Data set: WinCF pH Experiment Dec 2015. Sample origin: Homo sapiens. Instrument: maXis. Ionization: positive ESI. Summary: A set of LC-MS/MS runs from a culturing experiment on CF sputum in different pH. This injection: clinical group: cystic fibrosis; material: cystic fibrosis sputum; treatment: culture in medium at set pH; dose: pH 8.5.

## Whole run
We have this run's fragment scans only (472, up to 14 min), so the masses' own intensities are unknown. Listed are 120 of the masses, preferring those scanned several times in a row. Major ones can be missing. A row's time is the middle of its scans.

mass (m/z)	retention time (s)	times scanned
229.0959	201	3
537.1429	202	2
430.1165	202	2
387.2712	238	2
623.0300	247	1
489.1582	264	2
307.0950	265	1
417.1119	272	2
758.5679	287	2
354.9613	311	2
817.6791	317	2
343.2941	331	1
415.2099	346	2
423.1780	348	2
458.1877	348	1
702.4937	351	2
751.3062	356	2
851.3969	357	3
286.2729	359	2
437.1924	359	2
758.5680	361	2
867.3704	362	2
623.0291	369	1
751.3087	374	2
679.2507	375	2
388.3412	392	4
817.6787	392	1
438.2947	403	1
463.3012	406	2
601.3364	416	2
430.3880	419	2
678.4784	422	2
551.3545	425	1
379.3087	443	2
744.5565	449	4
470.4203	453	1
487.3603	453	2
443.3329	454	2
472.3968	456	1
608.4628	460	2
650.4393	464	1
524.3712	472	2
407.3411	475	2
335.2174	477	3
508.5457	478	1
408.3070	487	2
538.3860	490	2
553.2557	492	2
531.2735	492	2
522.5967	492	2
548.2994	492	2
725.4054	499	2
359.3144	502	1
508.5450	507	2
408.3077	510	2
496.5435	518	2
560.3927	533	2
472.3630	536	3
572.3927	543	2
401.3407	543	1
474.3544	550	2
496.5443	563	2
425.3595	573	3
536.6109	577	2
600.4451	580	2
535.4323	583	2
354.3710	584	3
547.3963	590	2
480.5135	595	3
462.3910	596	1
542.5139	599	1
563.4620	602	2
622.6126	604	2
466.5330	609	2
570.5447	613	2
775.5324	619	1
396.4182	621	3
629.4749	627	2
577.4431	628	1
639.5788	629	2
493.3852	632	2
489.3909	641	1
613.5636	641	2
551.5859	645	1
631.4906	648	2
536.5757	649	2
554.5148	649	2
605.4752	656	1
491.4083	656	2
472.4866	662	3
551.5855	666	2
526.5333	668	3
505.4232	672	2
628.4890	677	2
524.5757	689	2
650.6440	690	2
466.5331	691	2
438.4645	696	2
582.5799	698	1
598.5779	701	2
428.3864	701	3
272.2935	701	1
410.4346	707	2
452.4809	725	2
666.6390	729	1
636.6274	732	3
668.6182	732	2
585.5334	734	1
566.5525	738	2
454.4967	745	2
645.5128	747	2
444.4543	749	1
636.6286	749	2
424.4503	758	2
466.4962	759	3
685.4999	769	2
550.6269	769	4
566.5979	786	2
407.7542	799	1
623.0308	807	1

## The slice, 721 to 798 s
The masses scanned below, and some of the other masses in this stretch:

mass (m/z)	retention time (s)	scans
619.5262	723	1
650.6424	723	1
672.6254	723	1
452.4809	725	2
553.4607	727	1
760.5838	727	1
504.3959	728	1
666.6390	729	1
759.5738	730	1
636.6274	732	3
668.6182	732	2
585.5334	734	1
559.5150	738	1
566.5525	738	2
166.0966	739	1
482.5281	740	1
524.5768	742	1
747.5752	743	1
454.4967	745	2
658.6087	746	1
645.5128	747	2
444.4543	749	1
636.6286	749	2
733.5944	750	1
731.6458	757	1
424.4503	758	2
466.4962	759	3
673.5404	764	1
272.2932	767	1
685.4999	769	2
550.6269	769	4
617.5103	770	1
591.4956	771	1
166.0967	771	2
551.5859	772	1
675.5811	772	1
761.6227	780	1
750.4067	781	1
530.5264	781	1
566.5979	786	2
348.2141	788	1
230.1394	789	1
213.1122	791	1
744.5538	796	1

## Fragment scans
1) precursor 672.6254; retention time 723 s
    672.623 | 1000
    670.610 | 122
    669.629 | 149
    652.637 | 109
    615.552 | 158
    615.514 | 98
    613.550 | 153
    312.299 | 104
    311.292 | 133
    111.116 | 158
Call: Tentative composition C42H83NNaO3+. Another ion of the same compound would help confirm this.

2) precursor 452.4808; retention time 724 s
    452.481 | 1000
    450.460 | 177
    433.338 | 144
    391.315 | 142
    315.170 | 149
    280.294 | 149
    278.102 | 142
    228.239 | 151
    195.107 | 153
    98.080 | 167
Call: Tentative composition C30H62NO+. A better scan would help confirm this. Much of the strong signal is not assigned to this ion.

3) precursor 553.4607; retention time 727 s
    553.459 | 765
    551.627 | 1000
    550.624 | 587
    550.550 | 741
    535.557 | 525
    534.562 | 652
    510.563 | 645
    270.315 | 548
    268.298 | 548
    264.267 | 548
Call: No confident formula. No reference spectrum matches.

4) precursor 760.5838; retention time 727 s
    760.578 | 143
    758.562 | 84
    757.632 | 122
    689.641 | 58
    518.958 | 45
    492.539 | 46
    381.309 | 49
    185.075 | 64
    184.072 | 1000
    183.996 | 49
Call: Probably PC 34:1, C42H82NO8P, as [M+H]+. Confidence 0.75.
Peaks:
184.072 C5H15NO4P+
381.309 C20H46O4P+
760.578 C42H83NO8P+ (precursor)

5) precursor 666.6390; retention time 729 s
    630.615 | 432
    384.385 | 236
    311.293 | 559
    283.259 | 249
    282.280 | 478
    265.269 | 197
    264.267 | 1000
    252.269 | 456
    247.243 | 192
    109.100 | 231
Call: Tentatively the lipid Cer 42:1;O3 (C42H83NO4, [M+H]+). A better scan would help confirm this. Confidence 0.66.
Peaks:
109.100 C8H13+
247.243 C18H31+
252.269 C17H34N+
264.267 C18H34N+
311.293 C20H39O2+
384.385 C24H50NO2+
630.615 C42H80NO2+

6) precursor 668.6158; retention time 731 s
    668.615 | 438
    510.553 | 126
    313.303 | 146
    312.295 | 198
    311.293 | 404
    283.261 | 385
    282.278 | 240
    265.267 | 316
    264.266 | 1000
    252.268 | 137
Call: Tentative composition C41H82NO5+. Confidence 0.84. Likely class: Sphingolipids.
Peaks:
252.268 C17H34N+
264.266 C18H34N+
282.278 C18H36NO+
283.261 C18H35O2+
311.293 C20H39O2+
668.615 C41H82NO5+ (precursor)

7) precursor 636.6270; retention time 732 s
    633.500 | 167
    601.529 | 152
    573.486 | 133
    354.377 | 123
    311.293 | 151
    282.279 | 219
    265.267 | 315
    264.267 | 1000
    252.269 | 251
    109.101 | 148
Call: Level 3: Cer 18:1;O2/23:0 | C41H81NO3 | [M+H]+.
Peaks:
109.101 C8H13+
252.269 C17H34N+
264.267 C18H34N+
282.279 C18H36NO+
311.293 C20H39O2+

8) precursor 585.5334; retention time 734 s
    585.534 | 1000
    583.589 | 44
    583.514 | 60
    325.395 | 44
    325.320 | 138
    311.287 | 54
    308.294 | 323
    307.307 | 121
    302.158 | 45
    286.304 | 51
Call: Tentative composition C38H69N2O2+.

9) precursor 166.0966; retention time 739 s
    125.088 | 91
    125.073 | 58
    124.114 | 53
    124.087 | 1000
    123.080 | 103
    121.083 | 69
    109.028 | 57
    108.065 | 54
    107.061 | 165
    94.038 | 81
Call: Likely formula C8H11N3O ([M+H]+, ion C8H12N3O+). A better scan would help confirm this. Confidence 0.90.
Peaks:
107.061 C6H7N2+
124.087 C6H10N3+

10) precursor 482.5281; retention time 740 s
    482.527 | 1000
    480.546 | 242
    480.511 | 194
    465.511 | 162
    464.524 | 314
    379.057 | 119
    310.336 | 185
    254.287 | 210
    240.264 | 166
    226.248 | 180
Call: Tentative composition C32H68NO+. A better scan would help confirm this.

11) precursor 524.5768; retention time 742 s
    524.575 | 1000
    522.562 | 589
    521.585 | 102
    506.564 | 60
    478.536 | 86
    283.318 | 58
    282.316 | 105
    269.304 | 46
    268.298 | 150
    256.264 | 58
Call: Neutral losses: C2H6O to 478.536. Candidate ion formulas, none certain: C35H74NO+ 0.66. The first would be C35H73NO as [M+H]+. If C35H74NO+: assigned product ions: 506.564 C35H72N+, 478.536 C33H68N+, 282.316 C19H40N+, 268.298 C18H38N+, 256.264 C16H34NO+. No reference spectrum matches.

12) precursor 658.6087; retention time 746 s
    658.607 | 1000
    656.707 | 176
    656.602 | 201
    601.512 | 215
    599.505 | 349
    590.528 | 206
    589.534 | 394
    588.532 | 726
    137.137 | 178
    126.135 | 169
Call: Tentative composition C41H81NNaO3+. Another ion of the same compound would help confirm this. Much of the strong signal is not assigned to this ion.

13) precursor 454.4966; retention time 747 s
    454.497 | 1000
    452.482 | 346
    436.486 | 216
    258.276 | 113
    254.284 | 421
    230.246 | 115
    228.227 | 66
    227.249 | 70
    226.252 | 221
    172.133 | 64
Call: Tentative composition C30H64NO+. Confidence 0.74.
Peaks:
226.252 C15H32N+
230.246 C14H32NO+
254.284 C17H36N+
436.486 C30H62N+
454.497 C30H64NO+ (precursor)

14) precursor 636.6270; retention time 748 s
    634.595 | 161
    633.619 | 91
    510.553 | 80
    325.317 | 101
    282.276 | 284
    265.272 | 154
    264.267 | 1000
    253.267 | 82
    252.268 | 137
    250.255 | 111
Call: Lipid: Cer 18:1;O2/23:0 (C41H81NO3, [M+H]+).
Peaks:
252.268 C17H34N+
264.267 C18H34N+
282.276 C18H36NO+

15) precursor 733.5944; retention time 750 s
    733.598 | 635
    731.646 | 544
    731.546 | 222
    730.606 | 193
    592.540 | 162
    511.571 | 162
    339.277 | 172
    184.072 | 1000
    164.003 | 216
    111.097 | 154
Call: No confident formula. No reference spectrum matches.

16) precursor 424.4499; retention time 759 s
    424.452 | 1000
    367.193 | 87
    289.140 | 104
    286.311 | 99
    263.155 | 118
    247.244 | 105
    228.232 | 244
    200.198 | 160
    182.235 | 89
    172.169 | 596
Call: Tentative composition C28H58NO+.

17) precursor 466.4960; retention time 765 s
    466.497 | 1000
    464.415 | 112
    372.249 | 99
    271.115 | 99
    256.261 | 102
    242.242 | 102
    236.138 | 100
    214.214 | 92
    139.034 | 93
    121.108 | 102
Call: Tentative composition C31H64NO+. A better scan would help confirm this.

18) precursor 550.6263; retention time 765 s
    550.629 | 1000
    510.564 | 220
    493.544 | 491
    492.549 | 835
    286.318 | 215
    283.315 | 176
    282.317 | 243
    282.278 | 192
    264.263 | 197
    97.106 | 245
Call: Tentative composition C38H80N+. Much of the strong signal is not assigned to this ion.

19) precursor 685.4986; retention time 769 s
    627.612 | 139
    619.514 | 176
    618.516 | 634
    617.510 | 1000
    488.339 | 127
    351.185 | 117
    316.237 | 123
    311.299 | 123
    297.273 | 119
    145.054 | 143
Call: No confident formula. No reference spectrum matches.

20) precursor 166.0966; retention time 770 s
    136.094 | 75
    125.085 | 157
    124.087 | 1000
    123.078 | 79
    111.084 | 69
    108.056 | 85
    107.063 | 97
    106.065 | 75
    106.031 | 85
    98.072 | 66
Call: Likely formula C8H11N3O ([M+H]+, ion C8H12N3O+). Confidence 0.78.
Peaks:
106.065 C7H8N+
124.087 C6H10N3+
Candidates for C8H11N3O [M+H]+, with the chance of each:
CC(=O)Nc1ccc(C)c(N)n1 (in silico), p=7%
CC(=O)Nc1cc(C)cc(N)n1 (in silico), p=4%
CC(=O)Nc1nc(N)ccc1C (in silico), p=4%
something else, p=85%

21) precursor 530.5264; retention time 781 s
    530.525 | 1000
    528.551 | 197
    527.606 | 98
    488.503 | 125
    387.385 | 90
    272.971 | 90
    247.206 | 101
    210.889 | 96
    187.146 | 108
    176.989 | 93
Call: Tentative composition C36H68NO+. A better scan would help confirm this.

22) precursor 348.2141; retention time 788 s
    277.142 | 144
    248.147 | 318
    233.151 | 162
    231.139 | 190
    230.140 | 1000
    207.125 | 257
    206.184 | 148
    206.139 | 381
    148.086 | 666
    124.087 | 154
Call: By mass alone: 148.086 C8H10N3+. No confident formula. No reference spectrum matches.

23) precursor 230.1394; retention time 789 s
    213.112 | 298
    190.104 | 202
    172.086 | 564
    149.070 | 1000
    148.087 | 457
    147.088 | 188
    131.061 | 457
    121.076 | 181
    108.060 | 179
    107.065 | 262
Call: Tentative composition C12H16N5+. This spectrum alone may not be enough to confirm it.

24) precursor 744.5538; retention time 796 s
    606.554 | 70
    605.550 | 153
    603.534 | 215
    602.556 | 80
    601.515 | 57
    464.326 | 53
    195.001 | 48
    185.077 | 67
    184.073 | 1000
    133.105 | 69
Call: Tentative composition C41H79NO8P+. Confidence 0.75. Likely class: Glycerophospholipids.
Peaks:
184.073 C5H15NO4P+
601.515 C39H69O4+
603.534 C39H71O4+
605.550 C39H73O4+

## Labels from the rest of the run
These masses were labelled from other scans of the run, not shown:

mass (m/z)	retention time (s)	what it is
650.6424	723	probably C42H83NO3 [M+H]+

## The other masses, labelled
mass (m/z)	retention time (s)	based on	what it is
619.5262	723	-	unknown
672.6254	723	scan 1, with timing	probably [M+Na]+ of the molecule that gives 650.6424 (C42H83NO3)
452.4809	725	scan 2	tentatively C30H62NO+ (the spectrum may be mixed)
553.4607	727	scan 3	unknown
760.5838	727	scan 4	likely PC 34:1, C42H82NO8P [M+H]+
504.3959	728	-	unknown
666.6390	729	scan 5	tentatively Cer 42:1;O3, C42H83NO4 [M+H]+
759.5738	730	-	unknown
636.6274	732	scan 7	Cer 18:1;O2/23:0, C41H81NO3 [M+H]+
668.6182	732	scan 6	tentatively C41H82NO5+
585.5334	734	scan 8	tentatively C38H69N2O2+
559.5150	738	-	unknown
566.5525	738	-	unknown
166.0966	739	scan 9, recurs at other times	probably C8H11N3O [M+H]+ (perhaps background, or a peak's tail)
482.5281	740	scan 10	tentatively C32H68NO+
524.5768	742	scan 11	unknown
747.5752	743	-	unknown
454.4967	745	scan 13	tentatively C30H64NO+
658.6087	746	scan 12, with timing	probably [M+Na]+ of the molecule that gives 636.6286 (Cer 18:1;O2/23:0)
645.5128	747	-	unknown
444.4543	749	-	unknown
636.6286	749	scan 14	Cer 18:1;O2/23:0, C41H81NO3 [M+H]+
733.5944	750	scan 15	unknown
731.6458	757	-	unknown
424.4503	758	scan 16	tentatively C28H58NO+
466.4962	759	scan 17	tentatively C31H64NO+
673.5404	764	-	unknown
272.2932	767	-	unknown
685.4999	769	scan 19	unknown
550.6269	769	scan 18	tentatively C38H80N+ (the spectrum may be mixed)
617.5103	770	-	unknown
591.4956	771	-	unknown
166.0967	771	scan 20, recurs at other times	probably C8H11N3O [M+H]+ (perhaps background, or a peak's tail)
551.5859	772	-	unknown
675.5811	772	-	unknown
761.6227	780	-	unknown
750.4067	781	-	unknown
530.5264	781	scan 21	tentatively C36H68NO+
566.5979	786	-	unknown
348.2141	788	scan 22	unknown
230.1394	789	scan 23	tentatively C12H16N5+
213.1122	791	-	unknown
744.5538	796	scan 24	tentatively C41H79NO8P+

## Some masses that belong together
- At 723 s, 2 masses probably come from one molecule, C42H83NO3: 650.6424 [M+H]+ and 672.6254 [M+Na]+.
- At 749 s, 2 masses probably come from one molecule, Cer 18:1;O2/23:0 (C41H81NO3): 636.6286 [M+H]+ and 658.6087 [M+Na]+.